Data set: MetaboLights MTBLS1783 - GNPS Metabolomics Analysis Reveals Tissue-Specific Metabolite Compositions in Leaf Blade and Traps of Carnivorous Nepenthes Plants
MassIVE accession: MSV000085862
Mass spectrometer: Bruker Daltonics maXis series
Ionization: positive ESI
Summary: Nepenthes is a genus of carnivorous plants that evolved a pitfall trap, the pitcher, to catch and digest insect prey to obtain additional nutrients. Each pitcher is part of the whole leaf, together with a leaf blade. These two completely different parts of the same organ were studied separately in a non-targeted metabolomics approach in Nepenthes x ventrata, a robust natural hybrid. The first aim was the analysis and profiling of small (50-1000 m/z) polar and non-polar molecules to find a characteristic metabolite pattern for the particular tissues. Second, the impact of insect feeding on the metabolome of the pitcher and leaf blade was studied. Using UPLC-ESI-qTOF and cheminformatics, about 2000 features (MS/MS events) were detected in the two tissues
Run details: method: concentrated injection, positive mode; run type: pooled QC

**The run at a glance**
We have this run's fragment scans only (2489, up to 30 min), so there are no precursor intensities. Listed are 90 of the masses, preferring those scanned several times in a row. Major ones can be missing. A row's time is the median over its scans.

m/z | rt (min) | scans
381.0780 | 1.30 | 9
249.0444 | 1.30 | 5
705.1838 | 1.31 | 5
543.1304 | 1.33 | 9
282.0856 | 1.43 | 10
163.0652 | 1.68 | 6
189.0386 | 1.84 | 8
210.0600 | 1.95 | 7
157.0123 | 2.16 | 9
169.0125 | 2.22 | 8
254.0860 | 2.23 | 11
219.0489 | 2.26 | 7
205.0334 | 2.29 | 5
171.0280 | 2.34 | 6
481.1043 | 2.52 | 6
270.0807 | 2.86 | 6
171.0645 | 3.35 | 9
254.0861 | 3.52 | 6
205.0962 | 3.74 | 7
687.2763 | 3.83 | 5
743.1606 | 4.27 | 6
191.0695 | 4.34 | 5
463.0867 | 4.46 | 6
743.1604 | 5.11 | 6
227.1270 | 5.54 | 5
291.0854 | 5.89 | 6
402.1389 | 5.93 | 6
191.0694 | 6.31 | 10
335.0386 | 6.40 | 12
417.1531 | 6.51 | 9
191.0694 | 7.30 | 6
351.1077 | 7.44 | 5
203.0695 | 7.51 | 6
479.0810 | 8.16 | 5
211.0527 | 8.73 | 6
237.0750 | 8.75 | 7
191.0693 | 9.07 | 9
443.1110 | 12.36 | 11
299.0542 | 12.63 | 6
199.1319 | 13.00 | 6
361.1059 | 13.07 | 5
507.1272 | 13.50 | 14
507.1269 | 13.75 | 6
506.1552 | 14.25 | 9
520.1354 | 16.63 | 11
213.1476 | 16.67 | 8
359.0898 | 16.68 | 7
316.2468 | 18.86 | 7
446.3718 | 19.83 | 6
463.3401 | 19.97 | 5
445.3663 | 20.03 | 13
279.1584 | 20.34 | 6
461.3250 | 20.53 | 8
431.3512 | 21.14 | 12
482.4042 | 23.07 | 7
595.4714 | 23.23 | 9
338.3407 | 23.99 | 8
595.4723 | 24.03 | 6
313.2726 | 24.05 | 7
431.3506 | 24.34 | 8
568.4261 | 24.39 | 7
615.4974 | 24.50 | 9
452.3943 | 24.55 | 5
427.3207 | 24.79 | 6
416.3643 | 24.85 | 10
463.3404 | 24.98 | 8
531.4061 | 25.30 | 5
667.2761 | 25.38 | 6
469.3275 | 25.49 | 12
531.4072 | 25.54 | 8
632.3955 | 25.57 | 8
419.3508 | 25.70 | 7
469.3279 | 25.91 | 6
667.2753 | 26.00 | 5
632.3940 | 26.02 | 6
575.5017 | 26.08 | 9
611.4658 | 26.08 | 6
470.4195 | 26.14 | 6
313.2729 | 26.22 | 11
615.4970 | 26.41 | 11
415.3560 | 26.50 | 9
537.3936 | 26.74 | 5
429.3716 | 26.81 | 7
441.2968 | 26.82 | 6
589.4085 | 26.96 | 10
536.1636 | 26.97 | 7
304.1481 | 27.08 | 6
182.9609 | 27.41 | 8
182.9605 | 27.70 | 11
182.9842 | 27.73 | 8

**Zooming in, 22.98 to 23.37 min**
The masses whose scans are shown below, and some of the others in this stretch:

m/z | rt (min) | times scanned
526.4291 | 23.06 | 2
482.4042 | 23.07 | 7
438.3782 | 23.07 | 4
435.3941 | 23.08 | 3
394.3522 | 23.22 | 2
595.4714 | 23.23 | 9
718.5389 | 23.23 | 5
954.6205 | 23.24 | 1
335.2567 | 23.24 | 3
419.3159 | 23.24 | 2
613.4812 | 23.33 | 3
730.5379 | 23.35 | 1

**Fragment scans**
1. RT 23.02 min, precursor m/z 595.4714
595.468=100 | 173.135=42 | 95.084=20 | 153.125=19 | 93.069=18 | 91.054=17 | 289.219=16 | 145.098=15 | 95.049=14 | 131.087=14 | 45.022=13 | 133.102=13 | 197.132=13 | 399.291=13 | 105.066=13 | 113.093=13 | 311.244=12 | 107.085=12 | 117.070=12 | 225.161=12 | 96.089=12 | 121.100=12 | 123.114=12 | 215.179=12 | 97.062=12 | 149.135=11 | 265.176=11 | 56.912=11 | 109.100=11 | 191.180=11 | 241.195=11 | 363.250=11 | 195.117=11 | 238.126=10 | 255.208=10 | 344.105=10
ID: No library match. Formula: undetermined. By mass alone: 133.102 C10H13+, 117.070 C9H9+, 107.085 C8H11+, 105.066 C3H9N2O2+, 95.049 C6H7O+, 93.069 C7H9+, 91.054 C7H7+. Possible markers: 91.054 (benzyl or tropylium).

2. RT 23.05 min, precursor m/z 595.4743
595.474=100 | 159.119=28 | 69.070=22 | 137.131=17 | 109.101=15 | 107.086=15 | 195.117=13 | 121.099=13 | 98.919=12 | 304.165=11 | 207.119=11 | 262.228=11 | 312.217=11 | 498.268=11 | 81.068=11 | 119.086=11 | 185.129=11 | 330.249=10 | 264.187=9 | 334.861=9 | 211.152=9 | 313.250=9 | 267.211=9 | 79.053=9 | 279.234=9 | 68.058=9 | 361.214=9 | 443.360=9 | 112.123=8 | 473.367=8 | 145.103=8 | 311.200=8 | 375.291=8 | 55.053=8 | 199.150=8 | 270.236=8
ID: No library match. Formula: undetermined. By mass alone: 119.086 C9H11+, 109.101 C8H13+, 107.086 C8H11+, 69.070 C5H9+.

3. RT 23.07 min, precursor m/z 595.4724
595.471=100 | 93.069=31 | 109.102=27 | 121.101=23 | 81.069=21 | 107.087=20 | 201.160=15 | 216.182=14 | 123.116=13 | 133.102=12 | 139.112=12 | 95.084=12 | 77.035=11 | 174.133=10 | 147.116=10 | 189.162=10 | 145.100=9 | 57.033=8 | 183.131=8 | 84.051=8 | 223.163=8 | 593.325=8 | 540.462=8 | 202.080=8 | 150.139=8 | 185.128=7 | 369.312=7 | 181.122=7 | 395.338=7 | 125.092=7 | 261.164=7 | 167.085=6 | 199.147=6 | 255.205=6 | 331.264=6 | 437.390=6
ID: Best ion formula, uncertain: C39H63O4+. A better scan would help confirm this.

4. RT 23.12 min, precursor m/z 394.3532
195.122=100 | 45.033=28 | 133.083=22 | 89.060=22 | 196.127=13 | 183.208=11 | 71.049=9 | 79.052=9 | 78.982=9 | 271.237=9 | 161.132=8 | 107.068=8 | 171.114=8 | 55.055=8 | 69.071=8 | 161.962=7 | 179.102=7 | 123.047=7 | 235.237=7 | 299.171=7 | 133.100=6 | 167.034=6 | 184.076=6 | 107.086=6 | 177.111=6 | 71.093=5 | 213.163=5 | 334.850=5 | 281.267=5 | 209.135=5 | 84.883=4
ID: C21H48NO5+; most likely C21H44O5 as [M+NH4]+. No structure assigned. A better scan would help confirm this.
Chance of each structure for C21H44O5 [M+NH4]+:
- 2-[2-[2-(2-tridecoxyethoxy)ethoxy]ethoxy]ethanol, CCCCCCCCCCCCCOCCOCCOCCOCCO 0.10
- 2-[2-[2-(2-tridecan-7-yloxyethoxy)ethoxy]ethoxy]ethanol, CCCCCCC(CCCCCC)OCCOCCOCCOCCO 0.05
- CCCCCCCCCCCC(C)OCCOCCOCCOCCO (in silico) 0.04
- something else 0.81
Peaks:
- 195.122 C8H19O5+ (loss of C13H29N)
- 161.132 C12H17+
- 71.049 C4H7O+
- 45.033 C2H5O+

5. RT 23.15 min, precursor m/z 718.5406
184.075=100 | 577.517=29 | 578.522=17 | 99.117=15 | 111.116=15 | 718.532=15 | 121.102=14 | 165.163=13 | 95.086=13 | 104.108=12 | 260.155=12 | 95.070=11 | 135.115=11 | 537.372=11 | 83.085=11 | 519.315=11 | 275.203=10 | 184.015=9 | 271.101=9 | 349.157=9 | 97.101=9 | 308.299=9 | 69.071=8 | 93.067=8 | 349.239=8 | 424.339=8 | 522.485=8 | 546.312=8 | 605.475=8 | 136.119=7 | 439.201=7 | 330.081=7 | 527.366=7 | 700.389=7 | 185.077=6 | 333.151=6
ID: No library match. Formula: undetermined. By mass alone: 165.163 C12H21+, 111.116 C8H15+, 104.108 C5H14NO+, 99.117 C7H15+, 97.101 C7H13+, 95.086 C7H11+.

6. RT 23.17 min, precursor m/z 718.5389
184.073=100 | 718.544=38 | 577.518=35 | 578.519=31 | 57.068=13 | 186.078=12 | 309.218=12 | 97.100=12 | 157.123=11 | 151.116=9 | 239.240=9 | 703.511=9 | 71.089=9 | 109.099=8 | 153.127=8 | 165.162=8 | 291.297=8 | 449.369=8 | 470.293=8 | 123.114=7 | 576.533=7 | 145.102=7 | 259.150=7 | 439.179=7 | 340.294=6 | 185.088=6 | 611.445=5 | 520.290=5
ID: Best ion formula, uncertain: C39H77NO8P+. Likely class: Glycerophospholipids. A better scan would help confirm this.
Peaks:
- 718.544 precursor
- 577.518 C37H69O4+ (loss of C2H8NO4P)
- 576.533 C37H70NO3+ (loss of C2H7O5P)
- 309.218 C15H34O4P+
- 184.073 C5H15NO4P+
- 157.123 C9H17O2+
- 153.127 C10H17O+
- 145.102 C11H13+
- 97.100 C7H13+

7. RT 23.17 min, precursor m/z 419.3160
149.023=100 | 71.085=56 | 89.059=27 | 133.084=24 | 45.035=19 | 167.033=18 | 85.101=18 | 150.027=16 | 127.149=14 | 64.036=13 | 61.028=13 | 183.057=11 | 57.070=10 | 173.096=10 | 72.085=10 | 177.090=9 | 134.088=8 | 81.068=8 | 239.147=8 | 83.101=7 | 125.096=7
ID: C26H43O4+; most likely C26H42O4 as [M+H]+. No structure assigned. A better scan would help confirm this.
Chance of each structure for C26H42O4 [M+H]+:
- COC(=O)CC(C)C1CCC2C3CCC4CC(OC(C)=O)CCC4(C)C3CCC12C (in silico) 0.06
- COC(=O)CCCC1CCC2C3CCC4CC(OC(C)=O)CCC4(C)C3CCC12C 0.04
- Maxacalcitol, C=C1C(=CC=C2CCCC3(C)C2CCC3C(C)OCCC(C)(C)O)CC(O)CC1O 0.04
- Diisononyl phthalate, CC(C)CCCCCCOC(=O)c1ccccc1C(=O)OCCCCCCC(C)C 0.03
- something else 0.83
Peaks:
- 177.090 C11H13O2+
- 173.096 C12H13O+
- 149.023 C8H5O3+
- 127.149 C9H19+
- 125.096 C8H13O+
- 85.101 C6H13+
- 71.085 C5H11+
- 61.028 C2H5O2+
- 57.070 C4H9+

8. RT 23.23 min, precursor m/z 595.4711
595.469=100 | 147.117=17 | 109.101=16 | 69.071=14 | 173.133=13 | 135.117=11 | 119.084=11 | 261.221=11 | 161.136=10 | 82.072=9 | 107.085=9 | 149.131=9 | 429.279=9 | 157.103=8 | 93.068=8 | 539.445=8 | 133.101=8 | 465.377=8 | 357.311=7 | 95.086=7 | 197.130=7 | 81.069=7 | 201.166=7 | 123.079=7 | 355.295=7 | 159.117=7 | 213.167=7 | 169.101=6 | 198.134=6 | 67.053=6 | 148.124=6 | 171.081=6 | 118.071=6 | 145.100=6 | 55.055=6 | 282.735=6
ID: Best ion formula, uncertain: C39H63O4+.

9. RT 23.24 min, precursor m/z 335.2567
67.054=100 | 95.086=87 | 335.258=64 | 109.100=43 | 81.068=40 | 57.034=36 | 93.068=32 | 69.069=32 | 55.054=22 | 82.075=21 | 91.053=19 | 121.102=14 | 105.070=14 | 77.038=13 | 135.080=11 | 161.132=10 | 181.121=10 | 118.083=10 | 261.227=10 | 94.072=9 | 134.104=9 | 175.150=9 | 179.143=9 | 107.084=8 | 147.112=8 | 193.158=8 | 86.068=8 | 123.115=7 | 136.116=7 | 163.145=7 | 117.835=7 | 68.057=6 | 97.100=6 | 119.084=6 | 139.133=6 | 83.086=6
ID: Ion formula C21H35O3+; adduct and structure open.
Peaks:
- 335.258 precursor
- 193.158 C13H21O+ (loss of C8H14O2)
- 179.143 C12H19O+ (loss of C9H16O2)
- 161.132 C12H17+ (loss of C9H18O3)
- 135.080 C9H11O+
- 109.100 C8H13+
- 105.070 C8H9+
- 97.100 C7H13+
- 95.086 C7H11+
- 91.053 C7H7+
- 83.086 C6H11+
- 77.038 C6H5+
- 69.069 C5H9+
- 67.054 C5H7+
- 57.034 C3H5O+
- 55.054 C4H7+

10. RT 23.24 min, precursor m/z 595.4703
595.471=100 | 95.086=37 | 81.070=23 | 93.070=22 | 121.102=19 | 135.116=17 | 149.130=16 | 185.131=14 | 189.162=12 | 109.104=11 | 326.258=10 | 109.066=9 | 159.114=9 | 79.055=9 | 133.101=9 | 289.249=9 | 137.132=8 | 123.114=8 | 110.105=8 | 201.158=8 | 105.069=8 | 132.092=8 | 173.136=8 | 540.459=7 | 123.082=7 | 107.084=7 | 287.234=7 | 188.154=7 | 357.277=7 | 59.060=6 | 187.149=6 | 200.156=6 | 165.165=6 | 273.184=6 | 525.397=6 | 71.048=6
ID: Ion formula C39H63O4+; adduct and structure open.

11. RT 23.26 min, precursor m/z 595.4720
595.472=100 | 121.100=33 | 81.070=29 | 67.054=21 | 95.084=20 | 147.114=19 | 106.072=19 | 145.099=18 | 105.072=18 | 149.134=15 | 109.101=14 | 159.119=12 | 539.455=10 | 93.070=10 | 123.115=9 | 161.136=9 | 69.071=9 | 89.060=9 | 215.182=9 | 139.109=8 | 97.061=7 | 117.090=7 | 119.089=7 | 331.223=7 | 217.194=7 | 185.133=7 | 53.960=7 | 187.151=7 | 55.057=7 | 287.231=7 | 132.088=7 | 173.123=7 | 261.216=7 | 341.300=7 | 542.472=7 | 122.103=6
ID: Ion formula C39H63O4+; adduct and structure open. A better scan would help confirm this.

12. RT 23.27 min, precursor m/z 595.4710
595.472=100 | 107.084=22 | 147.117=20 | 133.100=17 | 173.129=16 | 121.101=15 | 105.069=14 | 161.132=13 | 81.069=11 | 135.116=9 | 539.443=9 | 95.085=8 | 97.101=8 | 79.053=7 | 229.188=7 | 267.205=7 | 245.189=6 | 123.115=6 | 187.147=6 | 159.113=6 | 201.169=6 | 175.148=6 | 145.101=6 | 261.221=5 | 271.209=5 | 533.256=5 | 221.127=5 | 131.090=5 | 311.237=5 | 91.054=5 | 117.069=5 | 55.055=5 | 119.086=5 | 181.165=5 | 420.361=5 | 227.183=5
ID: Best ion formula, uncertain: C39H63O4+.

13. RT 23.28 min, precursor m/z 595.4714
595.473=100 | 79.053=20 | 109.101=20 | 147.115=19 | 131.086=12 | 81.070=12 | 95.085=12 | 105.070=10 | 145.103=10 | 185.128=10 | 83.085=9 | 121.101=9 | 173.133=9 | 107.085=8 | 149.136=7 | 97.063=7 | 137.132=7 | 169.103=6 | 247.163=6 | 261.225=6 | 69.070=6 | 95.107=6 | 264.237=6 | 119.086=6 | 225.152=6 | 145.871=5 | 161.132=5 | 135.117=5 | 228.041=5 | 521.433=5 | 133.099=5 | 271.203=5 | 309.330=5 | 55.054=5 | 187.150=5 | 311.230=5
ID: Best ion formula, uncertain: C39H63O4+.

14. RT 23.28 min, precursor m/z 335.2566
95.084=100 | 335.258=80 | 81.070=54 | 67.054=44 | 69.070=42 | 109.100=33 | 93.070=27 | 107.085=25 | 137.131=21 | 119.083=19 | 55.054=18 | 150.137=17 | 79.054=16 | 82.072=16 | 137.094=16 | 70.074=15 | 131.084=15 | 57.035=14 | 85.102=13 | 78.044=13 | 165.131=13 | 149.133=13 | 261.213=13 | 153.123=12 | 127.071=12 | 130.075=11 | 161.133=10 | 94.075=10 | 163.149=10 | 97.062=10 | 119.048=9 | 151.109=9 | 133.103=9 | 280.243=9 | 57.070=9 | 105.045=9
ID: Ion formula C21H35O3+; adduct and structure open.
Peaks:
- 335.258 precursor
- 163.149 C12H19+ (loss of C9H16O3)
- 161.133 C12H17+ (loss of C9H18O3)
- 149.133 C11H17+ (loss of C10H18O3)
- 109.100 C8H13+
- 107.085 C8H11+
- 95.084 C7H11+
- 93.070 C7H9+
- 85.102 C6H13+
- 81.070 C6H9+
- 79.054 C6H7+
- 69.070 C5H9+
- 67.054 C5H7+
- 57.070 C4H9+
- 55.054 C4H7+

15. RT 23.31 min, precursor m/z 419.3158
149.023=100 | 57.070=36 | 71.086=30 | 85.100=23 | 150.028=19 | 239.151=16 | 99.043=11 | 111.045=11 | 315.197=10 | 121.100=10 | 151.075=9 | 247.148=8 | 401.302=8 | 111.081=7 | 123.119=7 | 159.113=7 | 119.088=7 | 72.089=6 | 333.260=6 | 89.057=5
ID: C26H43O4+; most likely C26H42O4 as [M+H]+. No structure assigned. Likely class: Benzene and substituted derivatives. A better scan would help confirm this.
Peaks:
- 151.075 C9H11O2+
- 149.023 C8H5O3+
- 121.100 C9H13+
- 111.081 C7H11O+
- 99.043 C5H7O2+
- 85.100 C6H13+
- 71.086 C5H11+
- 57.070 C4H9+

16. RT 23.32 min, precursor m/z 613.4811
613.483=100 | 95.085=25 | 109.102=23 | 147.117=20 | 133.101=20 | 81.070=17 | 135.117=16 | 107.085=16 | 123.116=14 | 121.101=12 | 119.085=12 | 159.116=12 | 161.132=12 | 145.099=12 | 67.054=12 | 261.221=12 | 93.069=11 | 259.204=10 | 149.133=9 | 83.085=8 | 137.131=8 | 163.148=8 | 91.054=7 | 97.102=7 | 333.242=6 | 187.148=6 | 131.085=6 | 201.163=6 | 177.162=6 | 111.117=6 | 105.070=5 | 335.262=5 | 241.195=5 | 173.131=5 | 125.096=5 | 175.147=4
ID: C39H65O5+; most likely C39H64O5 as [M+H]+. No structure assigned.
Peaks:
- 613.483 precursor
- 333.242 C21H33O3+
- 261.221 C18H29O+
- 241.195 C18H25+
- 201.163 C15H21+
- 187.148 C14H19+
- 175.147 C13H19+
- 173.131 C13H17+
- 163.148 C12H19+
- 161.132 C12H17+
- 159.116 C12H15+
- 149.133 C11H17+
- 147.117 C11H15+
- 137.131 C10H17+
- 135.117 C10H15+
- 133.101 C10H13+
- 131.085 C10H11+
- 125.096 C8H13O+
- 123.116 C9H15+
- 121.101 C9H13+
- 119.085 C9H11+
- 111.117 C8H15+
- 109.102 C8H13+
- 107.085 C8H11+
- 105.070 C8H9+
- 97.102 C7H13+
- 95.085 C7H11+
- 93.069 C7H9+
- 91.054 C7H7+
- 83.085 C6H11+
- 81.070 C6H9+
- 67.054 C5H7+

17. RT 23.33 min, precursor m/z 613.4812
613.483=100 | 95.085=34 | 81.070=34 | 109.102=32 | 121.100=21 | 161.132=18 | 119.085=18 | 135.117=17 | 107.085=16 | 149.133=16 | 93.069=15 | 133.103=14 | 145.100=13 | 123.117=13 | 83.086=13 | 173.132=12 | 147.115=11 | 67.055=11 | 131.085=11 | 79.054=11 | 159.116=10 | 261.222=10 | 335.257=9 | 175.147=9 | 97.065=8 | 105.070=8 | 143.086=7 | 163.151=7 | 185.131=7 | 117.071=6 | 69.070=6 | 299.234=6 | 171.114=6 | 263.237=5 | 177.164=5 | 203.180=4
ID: C39H65O5+; most likely C39H64O5 as [M+H]+. No structure assigned.
Peaks:
- 613.483 precursor
- 335.257 C21H35O3+
- 263.237 C18H31O+
- 261.222 C18H29O+
- 177.164 C13H21+
- 175.147 C13H19+
- 173.132 C13H17+
- 161.132 C12H17+
- 159.116 C12H15+
- 149.133 C11H17+
- 145.100 C11H13+
- 143.086 C11H11+
- 135.117 C10H15+
- 131.085 C10H11+
- 123.117 C9H15+
- 121.100 C9H13+
- 119.085 C9H11+
- 117.071 C9H9+
- 109.102 C8H13+
- 107.085 C8H11+
- 105.070 C8H9+
- 97.065 C6H9O+
- 95.085 C7H11+
- 93.069 C7H9+
- 83.086 C6H11+
- 81.070 C6H9+
- 79.054 C6H7+
- 69.070 C5H9+
- 67.055 C5H7+

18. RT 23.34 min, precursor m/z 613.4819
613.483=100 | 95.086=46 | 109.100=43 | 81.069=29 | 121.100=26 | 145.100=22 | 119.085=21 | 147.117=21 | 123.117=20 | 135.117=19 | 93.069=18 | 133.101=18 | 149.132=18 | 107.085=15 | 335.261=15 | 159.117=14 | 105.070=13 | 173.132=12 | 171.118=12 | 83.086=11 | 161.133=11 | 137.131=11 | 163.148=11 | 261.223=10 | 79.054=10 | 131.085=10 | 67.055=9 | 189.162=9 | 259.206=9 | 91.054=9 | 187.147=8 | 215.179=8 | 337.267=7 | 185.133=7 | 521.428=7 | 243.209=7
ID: C39H65O5+; most likely C39H64O5 as [M+H]+. No structure assigned.
Peaks:
- 613.483 precursor
- 259.206 C18H27O+
- 215.179 C16H23+
- 187.147 C14H19+
- 185.133 C14H17+
- 173.132 C13H17+
- 171.118 C13H15+
- 163.148 C12H19+
- 161.133 C12H17+
- 159.117 C12H15+
- 149.132 C11H17+
- 147.117 C11H15+
- 137.131 C10H17+
- 135.117 C10H15+
- 133.101 C10H13+
- 131.085 C10H11+
- 123.117 C9H15+
- 119.085 C9H11+
- 109.100 C8H13+
- 107.085 C8H11+
- 105.070 C8H9+
- 95.086 C7H11+
- 93.069 C7H9+
- 91.054 C7H7+
- 83.086 C6H11+
- 81.069 C6H9+
- 79.054 C6H7+
- 67.055 C5H7+

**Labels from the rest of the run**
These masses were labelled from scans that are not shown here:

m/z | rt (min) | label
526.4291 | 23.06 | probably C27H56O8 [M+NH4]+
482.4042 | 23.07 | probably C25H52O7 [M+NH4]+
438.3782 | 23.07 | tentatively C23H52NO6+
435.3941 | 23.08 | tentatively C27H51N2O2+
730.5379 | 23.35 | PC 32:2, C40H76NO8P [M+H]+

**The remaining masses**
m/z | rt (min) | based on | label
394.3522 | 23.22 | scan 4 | probably C21H44O5 [M+NH4]+
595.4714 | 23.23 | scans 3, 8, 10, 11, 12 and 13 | tentatively C39H63O4+
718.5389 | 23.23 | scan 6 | tentatively C39H77NO8P+
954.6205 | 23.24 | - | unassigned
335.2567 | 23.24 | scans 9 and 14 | C21H35O3+
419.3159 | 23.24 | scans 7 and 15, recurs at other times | probably C26H42O4 [M+H]+ (perhaps background, or a peak's tail)
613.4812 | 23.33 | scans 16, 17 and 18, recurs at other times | probably C39H64O5 [M+H]+ (perhaps background, or a peak's tail)